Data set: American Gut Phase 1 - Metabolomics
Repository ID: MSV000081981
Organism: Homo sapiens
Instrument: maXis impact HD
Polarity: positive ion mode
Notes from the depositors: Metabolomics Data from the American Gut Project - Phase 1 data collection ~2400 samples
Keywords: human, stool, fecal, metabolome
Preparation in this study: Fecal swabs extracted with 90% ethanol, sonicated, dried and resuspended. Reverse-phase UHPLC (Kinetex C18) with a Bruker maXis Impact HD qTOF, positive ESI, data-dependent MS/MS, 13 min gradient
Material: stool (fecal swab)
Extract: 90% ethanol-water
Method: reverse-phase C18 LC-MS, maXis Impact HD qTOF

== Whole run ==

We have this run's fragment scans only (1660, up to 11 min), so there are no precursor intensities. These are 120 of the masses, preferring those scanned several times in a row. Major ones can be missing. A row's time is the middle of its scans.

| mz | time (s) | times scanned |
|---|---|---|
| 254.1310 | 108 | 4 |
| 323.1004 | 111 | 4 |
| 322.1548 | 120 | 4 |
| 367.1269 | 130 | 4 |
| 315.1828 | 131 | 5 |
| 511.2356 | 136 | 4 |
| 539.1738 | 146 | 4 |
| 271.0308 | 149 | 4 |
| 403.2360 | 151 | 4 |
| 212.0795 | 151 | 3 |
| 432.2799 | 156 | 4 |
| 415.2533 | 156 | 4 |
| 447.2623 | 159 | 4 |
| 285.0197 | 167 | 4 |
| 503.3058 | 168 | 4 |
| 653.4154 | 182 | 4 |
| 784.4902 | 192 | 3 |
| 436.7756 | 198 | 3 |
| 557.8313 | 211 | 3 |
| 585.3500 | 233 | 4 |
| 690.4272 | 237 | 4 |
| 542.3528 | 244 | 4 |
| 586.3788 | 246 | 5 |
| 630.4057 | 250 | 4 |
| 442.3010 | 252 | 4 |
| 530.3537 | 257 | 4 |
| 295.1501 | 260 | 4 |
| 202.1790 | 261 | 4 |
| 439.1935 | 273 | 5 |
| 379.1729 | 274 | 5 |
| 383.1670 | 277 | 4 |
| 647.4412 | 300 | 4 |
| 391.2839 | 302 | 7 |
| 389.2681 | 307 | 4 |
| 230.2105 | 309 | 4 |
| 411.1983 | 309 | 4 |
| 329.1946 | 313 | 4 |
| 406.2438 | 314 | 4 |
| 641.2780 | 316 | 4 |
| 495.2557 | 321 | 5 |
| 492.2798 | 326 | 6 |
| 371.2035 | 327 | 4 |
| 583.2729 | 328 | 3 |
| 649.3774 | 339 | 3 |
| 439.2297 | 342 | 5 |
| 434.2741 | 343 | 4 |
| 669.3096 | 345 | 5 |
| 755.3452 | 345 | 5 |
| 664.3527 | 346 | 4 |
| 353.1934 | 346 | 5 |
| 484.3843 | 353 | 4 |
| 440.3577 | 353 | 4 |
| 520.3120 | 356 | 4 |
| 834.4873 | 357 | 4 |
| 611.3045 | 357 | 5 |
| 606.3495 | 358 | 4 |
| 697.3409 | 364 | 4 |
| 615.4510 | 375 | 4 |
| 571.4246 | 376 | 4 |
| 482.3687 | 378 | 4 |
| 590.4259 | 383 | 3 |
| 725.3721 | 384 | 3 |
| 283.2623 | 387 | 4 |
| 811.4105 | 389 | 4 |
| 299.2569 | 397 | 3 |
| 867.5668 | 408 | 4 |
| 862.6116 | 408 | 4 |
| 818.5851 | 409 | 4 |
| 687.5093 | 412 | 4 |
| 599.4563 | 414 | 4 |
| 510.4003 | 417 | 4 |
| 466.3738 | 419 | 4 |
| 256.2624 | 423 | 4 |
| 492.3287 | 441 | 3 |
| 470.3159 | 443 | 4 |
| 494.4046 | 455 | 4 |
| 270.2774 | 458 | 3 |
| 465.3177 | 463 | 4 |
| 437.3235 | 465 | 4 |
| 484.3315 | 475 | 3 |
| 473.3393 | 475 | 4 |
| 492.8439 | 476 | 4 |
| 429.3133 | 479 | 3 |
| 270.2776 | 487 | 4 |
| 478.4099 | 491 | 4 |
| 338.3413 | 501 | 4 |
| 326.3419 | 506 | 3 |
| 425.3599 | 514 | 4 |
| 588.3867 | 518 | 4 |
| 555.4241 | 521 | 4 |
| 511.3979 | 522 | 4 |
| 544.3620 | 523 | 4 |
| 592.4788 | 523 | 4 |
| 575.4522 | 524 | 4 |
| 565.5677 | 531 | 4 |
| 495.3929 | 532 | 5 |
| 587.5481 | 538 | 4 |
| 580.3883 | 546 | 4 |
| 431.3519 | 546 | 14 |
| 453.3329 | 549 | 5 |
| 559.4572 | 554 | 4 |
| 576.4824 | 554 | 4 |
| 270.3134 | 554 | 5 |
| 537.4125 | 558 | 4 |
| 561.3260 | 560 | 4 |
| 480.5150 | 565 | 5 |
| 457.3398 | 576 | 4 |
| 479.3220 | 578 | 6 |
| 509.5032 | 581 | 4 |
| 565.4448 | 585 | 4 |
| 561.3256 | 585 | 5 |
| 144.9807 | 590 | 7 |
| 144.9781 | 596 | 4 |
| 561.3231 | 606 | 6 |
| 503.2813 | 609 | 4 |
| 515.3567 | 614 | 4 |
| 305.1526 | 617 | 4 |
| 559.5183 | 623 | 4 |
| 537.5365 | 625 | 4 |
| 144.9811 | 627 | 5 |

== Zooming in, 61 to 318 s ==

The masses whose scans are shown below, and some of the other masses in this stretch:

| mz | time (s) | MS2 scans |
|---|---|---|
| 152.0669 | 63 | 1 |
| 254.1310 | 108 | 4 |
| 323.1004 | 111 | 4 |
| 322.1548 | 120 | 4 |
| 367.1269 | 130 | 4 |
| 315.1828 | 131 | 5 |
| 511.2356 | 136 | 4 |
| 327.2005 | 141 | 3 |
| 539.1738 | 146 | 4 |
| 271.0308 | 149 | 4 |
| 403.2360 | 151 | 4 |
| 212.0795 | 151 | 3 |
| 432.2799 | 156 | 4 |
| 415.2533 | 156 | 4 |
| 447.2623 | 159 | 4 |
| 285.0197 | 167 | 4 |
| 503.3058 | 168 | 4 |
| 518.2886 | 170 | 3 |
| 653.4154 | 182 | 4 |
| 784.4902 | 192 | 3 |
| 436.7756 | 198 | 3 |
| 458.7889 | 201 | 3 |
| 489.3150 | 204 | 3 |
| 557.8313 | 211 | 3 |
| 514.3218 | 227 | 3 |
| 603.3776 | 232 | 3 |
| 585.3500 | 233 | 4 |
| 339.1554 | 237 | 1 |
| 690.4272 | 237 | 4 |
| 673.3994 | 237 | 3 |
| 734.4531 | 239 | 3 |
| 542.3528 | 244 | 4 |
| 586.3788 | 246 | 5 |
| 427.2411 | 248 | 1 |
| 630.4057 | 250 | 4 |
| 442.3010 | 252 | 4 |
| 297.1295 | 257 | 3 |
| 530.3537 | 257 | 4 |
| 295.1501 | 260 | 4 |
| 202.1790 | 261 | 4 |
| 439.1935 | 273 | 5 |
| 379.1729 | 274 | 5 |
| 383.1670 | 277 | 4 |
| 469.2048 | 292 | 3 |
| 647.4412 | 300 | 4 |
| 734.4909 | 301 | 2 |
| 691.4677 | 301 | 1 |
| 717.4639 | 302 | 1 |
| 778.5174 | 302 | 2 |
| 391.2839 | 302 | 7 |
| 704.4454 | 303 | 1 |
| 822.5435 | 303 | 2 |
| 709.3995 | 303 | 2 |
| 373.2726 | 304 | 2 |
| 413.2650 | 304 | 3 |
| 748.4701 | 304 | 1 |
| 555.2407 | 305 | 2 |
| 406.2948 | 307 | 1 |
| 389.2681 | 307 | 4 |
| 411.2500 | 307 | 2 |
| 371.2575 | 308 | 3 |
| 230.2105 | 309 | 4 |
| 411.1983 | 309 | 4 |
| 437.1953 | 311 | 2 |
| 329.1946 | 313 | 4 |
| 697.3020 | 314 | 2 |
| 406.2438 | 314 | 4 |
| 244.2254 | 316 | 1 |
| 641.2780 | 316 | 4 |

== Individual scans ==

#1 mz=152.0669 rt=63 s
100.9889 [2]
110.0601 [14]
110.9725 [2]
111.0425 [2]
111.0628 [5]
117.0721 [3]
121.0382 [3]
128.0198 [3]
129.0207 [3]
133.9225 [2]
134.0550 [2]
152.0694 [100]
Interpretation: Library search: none. Formula: undetermined. Mass differences fit H2O to 134.0550.

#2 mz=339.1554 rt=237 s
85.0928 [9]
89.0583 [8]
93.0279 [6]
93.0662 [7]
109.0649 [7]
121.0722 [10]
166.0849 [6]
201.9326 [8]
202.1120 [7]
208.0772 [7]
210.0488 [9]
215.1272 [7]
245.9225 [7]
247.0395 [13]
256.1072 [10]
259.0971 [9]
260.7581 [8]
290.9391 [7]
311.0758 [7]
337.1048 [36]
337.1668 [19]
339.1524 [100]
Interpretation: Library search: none. Formula: undetermined. Low-mass fragments fit 109.0649 C7H9O+.

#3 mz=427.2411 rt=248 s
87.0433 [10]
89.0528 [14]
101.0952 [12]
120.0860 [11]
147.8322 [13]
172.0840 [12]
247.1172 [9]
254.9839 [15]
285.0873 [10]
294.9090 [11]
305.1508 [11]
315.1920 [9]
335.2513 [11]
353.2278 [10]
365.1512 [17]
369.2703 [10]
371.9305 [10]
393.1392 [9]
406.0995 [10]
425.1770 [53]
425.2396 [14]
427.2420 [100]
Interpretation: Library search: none. Formula: undetermined. Low-mass fragments fit 87.0433 C4H7O2+.

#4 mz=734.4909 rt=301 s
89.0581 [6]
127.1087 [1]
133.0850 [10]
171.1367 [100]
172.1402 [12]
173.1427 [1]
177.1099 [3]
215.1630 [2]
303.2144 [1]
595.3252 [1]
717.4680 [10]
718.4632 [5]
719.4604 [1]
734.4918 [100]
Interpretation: [M+NH4]+ of C34H68O15, probably CCCCCCCC(=O)OCCOCCOCCOCCOCCOCCOCCOCCOCCOCCOCCOCCOCCO.
Peaks: m/z 171.1367 C10H19O2+ (piece *CCOC(=O)CCCCCCC); m/z 734.4918 precursor
Candidates for C34H68O15 [M+NH4]+, with the chance of each: CCCCCCCC(=O)OCCOCCOCCOCCOCCOCCOCCOCCOCCOCCOCCOCCOCCO 0.74; CCCCC(CC)C(=O)OCCOCCOCCOCCOCCOCCOCCOCCOCCOCCOCCOCCOCCO 0.04; not listed 0.22

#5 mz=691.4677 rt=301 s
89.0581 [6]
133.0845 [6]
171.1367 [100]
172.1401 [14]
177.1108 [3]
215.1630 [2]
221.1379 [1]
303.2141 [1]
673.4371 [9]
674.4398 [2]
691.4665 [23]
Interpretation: [M+NH4]+ of C32H64O14, probably CCCCCCCC(=O)OCCOCCOCCOCCOCCOCCOCCOCCOCCOCCOCCOCCO. The selected precursor is its M+1 isotope peak.

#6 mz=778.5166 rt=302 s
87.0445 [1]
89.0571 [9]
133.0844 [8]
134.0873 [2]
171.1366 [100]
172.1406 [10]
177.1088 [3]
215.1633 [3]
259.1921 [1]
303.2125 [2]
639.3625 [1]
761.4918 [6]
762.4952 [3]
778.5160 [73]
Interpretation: [M+NH4]+ of C36H72O16, probably CCCCCCCC(=O)OCCOCCOCCOCCOCCOCCOCCOCCOCCOCCOCCOCCOCCOCCO.
Peaks: m/z 171.1366 C10H19O2+ (piece *CCOC(=O)CCCCCCC); m/z 761.4918 C36H73O16+ (loss of NH3); m/z 778.5160 precursor
Candidates for C36H72O16 [M+NH4]+, with the chance of each: CCCCCCCC(=O)OCCOCCOCCOCCOCCOCCOCCOCCOCCOCCOCCOCCOCCOCCO 0.72; CCCCC(CC)C(=O)OCCOCCOCCOCCOCCOCCOCCOCCOCCOCCOCCOCCOCCOCCO 0.04; not listed 0.24

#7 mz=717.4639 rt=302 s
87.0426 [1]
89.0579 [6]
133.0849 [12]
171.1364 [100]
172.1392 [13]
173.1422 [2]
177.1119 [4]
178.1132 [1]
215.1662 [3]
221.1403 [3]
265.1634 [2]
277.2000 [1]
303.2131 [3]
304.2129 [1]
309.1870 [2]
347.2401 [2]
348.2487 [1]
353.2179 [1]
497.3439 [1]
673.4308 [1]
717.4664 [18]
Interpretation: Comes out with scan 4, and together they fit one molecule, C34H68O15, as [M+NH4]+ there and [M+H]+ here. That would make the ion C34H69O15+.

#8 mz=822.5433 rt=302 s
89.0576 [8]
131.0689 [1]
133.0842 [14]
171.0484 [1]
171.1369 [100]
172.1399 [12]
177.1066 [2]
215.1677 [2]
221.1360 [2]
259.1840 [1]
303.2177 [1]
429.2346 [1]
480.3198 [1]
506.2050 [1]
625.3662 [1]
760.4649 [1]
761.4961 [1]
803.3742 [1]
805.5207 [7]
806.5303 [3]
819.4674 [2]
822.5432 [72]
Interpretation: Ion formula probably C38H80NO17+. Another ion of the same compound would help confirm this.
Peaks: m/z 171.1369 C10H19O2+; m/z 822.5432 precursor

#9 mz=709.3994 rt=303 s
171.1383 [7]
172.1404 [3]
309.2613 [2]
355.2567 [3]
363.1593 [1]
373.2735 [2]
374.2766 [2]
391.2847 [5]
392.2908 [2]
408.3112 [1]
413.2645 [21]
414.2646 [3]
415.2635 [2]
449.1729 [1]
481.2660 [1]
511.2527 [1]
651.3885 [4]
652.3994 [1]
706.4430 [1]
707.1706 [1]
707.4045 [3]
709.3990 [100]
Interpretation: The ion is C32H62NaO15+. Another ion of the same compound would help confirm this.

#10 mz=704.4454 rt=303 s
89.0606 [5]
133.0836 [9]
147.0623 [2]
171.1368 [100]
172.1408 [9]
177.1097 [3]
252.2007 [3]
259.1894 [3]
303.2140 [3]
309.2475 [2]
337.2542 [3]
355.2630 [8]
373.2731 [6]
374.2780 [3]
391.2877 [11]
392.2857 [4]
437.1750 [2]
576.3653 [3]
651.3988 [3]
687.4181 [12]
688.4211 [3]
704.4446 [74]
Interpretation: Ion C32H66NO15+, likely [M+NH4]+ of C32H62O15; structure open. This scan alone may not settle the call.
Peaks: m/z 171.1368 C10H19O2+; m/z 355.2630 C24H35O2+; m/z 373.2731 C24H37O3+; m/z 687.4181 C32H63O15+ (loss of NH3); m/z 704.4446 precursor
Candidates for C32H62O15 [M+NH4]+, with the chance of each: CCCCCCCC(=O)OCCOCCOCCOCCOCCOCCOCCOCCOCCOCCOCCOCC(=O)O 0.39; not listed 0.61

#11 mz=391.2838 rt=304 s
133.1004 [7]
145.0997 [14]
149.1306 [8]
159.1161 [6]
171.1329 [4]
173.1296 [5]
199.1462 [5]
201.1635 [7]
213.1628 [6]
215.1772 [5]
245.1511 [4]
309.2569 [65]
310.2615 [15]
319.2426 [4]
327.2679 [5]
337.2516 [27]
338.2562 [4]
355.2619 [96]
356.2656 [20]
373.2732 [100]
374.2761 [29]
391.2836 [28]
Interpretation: Neutral formula C24H38O4 ([M+H]+); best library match 12-Ketolithocholic acid, SMILES CC(CCC(=O)O)C1CCC2C3CCC4CC(O)CCC4(C)C3CC(=O)C12C.
Peaks: m/z 201.1635 C15H21+; m/z 213.1628 C16H21+; m/z 309.2569 C23H33+; m/z 319.2426 C24H31+; m/z 327.2679 C23H35O+ (loss of CH2O2 + H2O); m/z 337.2516 C24H33O+ (loss of 3 H2O); m/z 355.2619 C24H35O2+ (loss of 2 H2O); m/z 373.2732 C24H37O3+ (loss of H2O); m/z 391.2836 precursor

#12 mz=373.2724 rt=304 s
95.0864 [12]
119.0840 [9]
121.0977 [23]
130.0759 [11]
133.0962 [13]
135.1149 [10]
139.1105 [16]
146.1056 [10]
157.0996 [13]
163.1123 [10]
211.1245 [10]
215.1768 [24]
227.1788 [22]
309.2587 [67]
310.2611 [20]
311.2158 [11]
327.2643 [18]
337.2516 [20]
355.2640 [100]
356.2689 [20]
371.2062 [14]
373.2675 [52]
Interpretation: Appears at about the same time as scan 11, and together they fit one molecule, C24H38O4, as [M+H]+ there and [M+H-H2O]+ here. Going by this scan only: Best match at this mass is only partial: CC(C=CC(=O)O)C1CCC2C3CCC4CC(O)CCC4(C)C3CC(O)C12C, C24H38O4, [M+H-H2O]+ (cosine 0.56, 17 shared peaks). Formula candidates: C24H37O3+ 0.95. If C24H37O3+: assigned ions: 355.2640 C24H35O2+, 337.2516 C24H33O+, 309.2587 C23H33+, 227.1788 C17H23+, 163.1123 C11H15O+, 139.1105 C9H15O+. Mass differences fit 2 H2O to 337.2516.

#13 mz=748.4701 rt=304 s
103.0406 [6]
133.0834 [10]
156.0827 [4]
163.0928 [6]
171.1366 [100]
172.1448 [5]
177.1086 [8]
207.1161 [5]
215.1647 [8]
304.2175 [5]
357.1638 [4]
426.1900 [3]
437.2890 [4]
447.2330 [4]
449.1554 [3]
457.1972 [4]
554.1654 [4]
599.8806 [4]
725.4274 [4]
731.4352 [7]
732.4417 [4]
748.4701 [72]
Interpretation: Ion C34H70NO16+, likely [M+NH4]+ of C34H66O16; structure open. Class: Carboxylic acids and derivatives. This scan alone may not settle the call.
Peaks: m/z 171.1366 C10H19O2+; m/z 207.1161 C16H15+; m/z 215.1647 C12H23O3+; m/z 748.4701 precursor
Candidates for C34H66O16 [M+NH4]+, with the chance of each: CCCCCCCC(=O)OCCOCCOCCOCCOCCOCCOCCOCCOCCOCCOCCOCCOCC(=O)O 0.42; not listed 0.58

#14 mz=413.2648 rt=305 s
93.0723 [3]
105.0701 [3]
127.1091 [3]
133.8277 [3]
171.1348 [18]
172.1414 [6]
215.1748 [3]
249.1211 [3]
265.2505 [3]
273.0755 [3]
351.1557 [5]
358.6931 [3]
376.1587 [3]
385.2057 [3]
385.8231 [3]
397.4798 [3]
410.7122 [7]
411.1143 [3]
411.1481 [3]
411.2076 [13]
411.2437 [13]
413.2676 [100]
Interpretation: Comes out with scan 11, and the two masses fit one molecule, C24H38O4, as [M+H]+ there and [M+Na]+ here. That would make the ion C24H38NaO4+.

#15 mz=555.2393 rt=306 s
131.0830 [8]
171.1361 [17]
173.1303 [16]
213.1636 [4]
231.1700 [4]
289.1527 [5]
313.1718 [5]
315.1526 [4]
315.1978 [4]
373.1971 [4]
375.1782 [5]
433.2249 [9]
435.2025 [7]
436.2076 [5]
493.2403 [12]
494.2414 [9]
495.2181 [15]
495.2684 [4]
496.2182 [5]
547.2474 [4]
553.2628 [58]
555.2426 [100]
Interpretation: Ion formula probably C25H40NaO12+. This scan alone may not settle the call.

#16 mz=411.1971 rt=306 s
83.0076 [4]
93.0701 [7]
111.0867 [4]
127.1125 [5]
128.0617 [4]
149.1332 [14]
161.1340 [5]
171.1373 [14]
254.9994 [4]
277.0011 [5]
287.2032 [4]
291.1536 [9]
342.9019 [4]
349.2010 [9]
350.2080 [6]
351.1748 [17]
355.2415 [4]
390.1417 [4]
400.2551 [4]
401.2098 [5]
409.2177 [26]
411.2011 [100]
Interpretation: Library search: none. Formula: undetermined. Mass differences fit C2H4O2 to 351.1748. Low-mass fragments fit 149.1332 C11H17+, 127.1125 C8H15O+, 93.0701 C7H9+.

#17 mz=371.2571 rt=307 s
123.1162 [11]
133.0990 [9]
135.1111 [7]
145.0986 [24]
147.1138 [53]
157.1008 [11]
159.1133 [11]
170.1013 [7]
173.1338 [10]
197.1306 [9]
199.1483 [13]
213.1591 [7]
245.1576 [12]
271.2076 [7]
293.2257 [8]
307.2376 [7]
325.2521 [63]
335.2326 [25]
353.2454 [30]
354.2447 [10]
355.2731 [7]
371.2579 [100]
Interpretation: The ion is C24H35O3+.

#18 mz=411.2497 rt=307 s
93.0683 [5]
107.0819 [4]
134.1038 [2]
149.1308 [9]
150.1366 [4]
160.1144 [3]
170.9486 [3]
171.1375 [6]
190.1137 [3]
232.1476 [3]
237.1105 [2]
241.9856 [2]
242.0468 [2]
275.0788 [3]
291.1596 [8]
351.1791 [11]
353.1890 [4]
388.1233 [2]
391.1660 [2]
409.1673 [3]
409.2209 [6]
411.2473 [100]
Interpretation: Ion formula probably C24H36NaO4+. This scan alone may not settle the call.

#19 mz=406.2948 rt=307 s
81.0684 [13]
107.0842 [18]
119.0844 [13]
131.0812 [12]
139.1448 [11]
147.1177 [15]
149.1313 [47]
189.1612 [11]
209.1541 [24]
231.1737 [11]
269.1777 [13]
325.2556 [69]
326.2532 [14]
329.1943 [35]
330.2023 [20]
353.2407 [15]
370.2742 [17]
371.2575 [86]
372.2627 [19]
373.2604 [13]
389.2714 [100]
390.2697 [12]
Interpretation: The ion is C24H40NO4+. This scan alone may not settle the call.

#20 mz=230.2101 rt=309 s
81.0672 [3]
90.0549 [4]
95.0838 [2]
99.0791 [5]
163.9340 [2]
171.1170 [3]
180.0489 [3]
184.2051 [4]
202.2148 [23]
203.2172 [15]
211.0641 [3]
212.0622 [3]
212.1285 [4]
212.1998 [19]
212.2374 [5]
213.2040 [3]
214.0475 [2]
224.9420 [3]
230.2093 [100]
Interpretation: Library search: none. Formula: undetermined. Mass differences fit H2O to 212.1998, CO to 202.2148, CH2O2 to 184.2051. Low-mass fragments fit 90.0549 C3H8NO2+.

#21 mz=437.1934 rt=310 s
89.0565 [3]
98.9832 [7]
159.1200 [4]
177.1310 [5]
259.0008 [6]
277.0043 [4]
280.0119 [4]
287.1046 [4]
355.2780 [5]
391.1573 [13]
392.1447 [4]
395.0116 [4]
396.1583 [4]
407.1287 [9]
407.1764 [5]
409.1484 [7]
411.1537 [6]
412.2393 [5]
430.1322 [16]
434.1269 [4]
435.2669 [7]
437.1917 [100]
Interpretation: Ion formula probably C24H30NaO6+. This scan alone may not settle the call.

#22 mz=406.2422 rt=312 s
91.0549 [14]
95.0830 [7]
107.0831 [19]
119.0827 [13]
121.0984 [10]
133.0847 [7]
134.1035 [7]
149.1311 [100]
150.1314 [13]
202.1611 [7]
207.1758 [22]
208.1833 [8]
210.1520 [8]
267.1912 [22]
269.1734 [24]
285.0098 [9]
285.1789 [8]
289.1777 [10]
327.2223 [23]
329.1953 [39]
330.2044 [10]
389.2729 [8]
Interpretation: Ion formula probably C19H36NO8+. This scan alone may not settle the call.

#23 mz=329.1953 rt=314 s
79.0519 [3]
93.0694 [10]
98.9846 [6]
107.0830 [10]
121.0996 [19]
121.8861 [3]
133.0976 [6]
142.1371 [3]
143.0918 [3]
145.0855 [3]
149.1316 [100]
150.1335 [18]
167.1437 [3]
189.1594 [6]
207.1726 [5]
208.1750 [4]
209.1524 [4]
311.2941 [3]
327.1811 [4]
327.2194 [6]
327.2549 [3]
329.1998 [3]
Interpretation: The ion is C17H29O6+. This scan alone may not settle the call.
Peaks: m/z 93.0694 C7H9+; m/z 149.1316 C11H17+

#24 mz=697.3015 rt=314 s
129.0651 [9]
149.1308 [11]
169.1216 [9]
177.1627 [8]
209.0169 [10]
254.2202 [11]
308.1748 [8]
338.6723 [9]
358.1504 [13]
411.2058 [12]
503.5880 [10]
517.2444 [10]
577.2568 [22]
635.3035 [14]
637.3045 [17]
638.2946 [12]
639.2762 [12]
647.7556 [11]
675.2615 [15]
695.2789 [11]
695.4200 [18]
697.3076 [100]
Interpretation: Ion formula probably C32H50NaO15+. This scan alone may not settle the call.

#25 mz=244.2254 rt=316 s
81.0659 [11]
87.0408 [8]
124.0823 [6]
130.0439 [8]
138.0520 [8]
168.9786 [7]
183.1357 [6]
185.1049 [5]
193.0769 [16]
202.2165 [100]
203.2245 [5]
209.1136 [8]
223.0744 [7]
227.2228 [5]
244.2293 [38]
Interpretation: Ion formula probably C14H30NO2+. This scan alone may not settle the call.
Peaks: m/z 202.2165 C12H28NO+ (loss of C2H2O); m/z 244.2293 precursor

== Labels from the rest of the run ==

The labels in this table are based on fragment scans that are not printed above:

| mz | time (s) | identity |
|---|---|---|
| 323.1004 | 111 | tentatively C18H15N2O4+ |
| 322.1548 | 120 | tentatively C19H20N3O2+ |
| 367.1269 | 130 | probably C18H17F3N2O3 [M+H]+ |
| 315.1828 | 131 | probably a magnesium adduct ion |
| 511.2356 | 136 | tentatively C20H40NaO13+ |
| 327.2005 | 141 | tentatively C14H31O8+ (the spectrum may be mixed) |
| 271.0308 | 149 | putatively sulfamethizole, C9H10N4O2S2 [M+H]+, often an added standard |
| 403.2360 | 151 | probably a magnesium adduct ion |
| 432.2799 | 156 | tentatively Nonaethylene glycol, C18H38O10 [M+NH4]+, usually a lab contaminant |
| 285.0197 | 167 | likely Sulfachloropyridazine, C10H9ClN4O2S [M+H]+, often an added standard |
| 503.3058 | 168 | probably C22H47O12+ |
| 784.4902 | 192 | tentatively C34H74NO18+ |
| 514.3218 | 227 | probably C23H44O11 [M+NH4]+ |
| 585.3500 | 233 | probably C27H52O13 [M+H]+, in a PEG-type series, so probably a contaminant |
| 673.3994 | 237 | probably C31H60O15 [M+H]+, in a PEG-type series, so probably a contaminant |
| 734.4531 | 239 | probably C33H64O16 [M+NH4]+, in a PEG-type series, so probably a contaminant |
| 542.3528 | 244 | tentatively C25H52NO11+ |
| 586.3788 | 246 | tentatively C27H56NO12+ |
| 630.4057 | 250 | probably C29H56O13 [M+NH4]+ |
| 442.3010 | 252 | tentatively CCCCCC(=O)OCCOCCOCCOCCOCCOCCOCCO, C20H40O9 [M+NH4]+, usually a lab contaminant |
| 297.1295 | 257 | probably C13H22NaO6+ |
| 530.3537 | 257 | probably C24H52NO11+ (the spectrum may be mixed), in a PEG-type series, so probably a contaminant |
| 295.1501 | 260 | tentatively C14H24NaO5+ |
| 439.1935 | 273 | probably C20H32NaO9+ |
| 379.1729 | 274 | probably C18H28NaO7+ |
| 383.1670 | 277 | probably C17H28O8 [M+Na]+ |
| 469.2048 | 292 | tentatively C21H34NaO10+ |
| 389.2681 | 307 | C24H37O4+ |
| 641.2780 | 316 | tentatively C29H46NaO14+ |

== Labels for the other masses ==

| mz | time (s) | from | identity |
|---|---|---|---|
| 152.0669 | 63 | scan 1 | unknown |
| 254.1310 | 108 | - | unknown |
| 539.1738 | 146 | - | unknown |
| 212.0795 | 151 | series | probably an ethoxylated polymer, one of a series with steps of C2H4O |
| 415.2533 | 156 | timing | probably [M+H]+ of the molecule that gives 432.2799 (tentatively Nonaethylene glycol), usually a lab contaminant |
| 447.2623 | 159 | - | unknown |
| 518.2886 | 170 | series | probably an ethoxylated polymer, one of a series with steps of C2H4O |
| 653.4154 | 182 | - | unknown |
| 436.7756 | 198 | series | probably an ethoxylated polymer, one of a series with steps of C2H4O |
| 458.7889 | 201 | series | probably an ethoxylated polymer, one of a series with steps of C2H4O |
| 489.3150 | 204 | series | probably an ethoxylated polymer, one of a series with steps of C2H4O |
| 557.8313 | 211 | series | probably an ethoxylated polymer, one of a series with steps of C2H4O |
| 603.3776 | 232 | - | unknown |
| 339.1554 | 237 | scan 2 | unknown |
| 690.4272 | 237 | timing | probably [M+NH4]+ of the molecule that gives 673.3994 (C31H60O15), in a PEG-type series, so probably a contaminant |
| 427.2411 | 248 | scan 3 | unknown |
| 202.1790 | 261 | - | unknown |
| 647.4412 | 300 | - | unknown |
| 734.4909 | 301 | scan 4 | likely CCCCCCCC(=O)OCCOCCOCCOCCOCCOCCOCCOCCOCCOCCOCCOCCOCCO, C34H68O15 [M+NH4]+, usually a lab contaminant |
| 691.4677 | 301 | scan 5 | perhaps an isotope peak of C32H68NO14+ |
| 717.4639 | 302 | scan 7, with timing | probably [M+H]+ of the molecule that gives 734.4909 (C34H68O15), usually a lab contaminant |
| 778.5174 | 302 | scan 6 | likely CCCCCCCC(=O)OCCOCCOCCOCCOCCOCCOCCOCCOCCOCCOCCOCCOCCOCCO, C36H72O16 [M+NH4]+, usually a lab contaminant |
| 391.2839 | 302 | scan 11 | putatively 12-Ketolithocholic acid, C24H38O4 [M+H]+ |
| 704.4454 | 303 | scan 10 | probably C32H62O15 [M+NH4]+ |
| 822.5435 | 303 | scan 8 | tentatively C38H80NO17+ |
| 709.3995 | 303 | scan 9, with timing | probably [M+Na]+ of the molecule that gives 704.4454 (C32H62O15) |
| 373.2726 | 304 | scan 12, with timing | probably [M+H-H2O]+ of the molecule that gives 391.2839 (putatively 12-Ketolithocholic acid) |
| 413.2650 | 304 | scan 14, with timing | probably [M+Na]+ of the molecule that gives 391.2839 (putatively 12-Ketolithocholic acid) |
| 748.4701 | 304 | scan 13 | probably C34H66O16 [M+NH4]+ |
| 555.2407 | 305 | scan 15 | tentatively C25H40NaO12+ |
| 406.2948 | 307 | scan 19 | probably C24H40NO4+ |
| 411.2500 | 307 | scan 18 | tentatively C24H36NaO4+ |
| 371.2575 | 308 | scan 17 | probably C24H35O3+ |
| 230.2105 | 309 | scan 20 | unknown |
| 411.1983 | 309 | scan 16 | unknown |
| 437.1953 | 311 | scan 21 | tentatively C24H30NaO6+ |
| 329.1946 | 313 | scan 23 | probably C17H29O6+ |
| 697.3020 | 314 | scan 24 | tentatively C32H50NaO15+ |
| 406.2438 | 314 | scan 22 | tentatively C19H36NO8+ |
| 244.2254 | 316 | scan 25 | tentatively C14H30NO2+ |

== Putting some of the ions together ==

- At 156 s, 2 masses probably come from one molecule, tentatively Nonaethylene glycol (C18H38O10), usually a lab contaminant: 432.2799 [M+NH4]+ and 415.2533 [M+H]+.
- At 237 s, 2 masses probably come from one molecule, C31H60O15, in a PEG-type series, so probably a contaminant: 673.3994 [M+H]+ and 690.4272 [M+NH4]+.
- At 301 s, 2 masses probably come from one molecule, likely CCCCCCCC(=O)OCCOCCOCCOCCOCCOCCOCCOCCOCCOCCOCCOCCOCCO (C34H68O15), usually a lab contaminant: 734.4909 [M+NH4]+ and 717.4639 [M+H]+.
- At 302 s, 3 masses probably come from one molecule, putatively 12-Ketolithocholic acid (C24H38O4): 391.2839 [M+H]+, 413.2650 [M+Na]+ and 373.2726 [M+H-H2O]+.
- At 303 s, 2 masses probably come from one molecule, C32H62O15: 704.4454 [M+NH4]+ and 709.3995 [M+Na]+.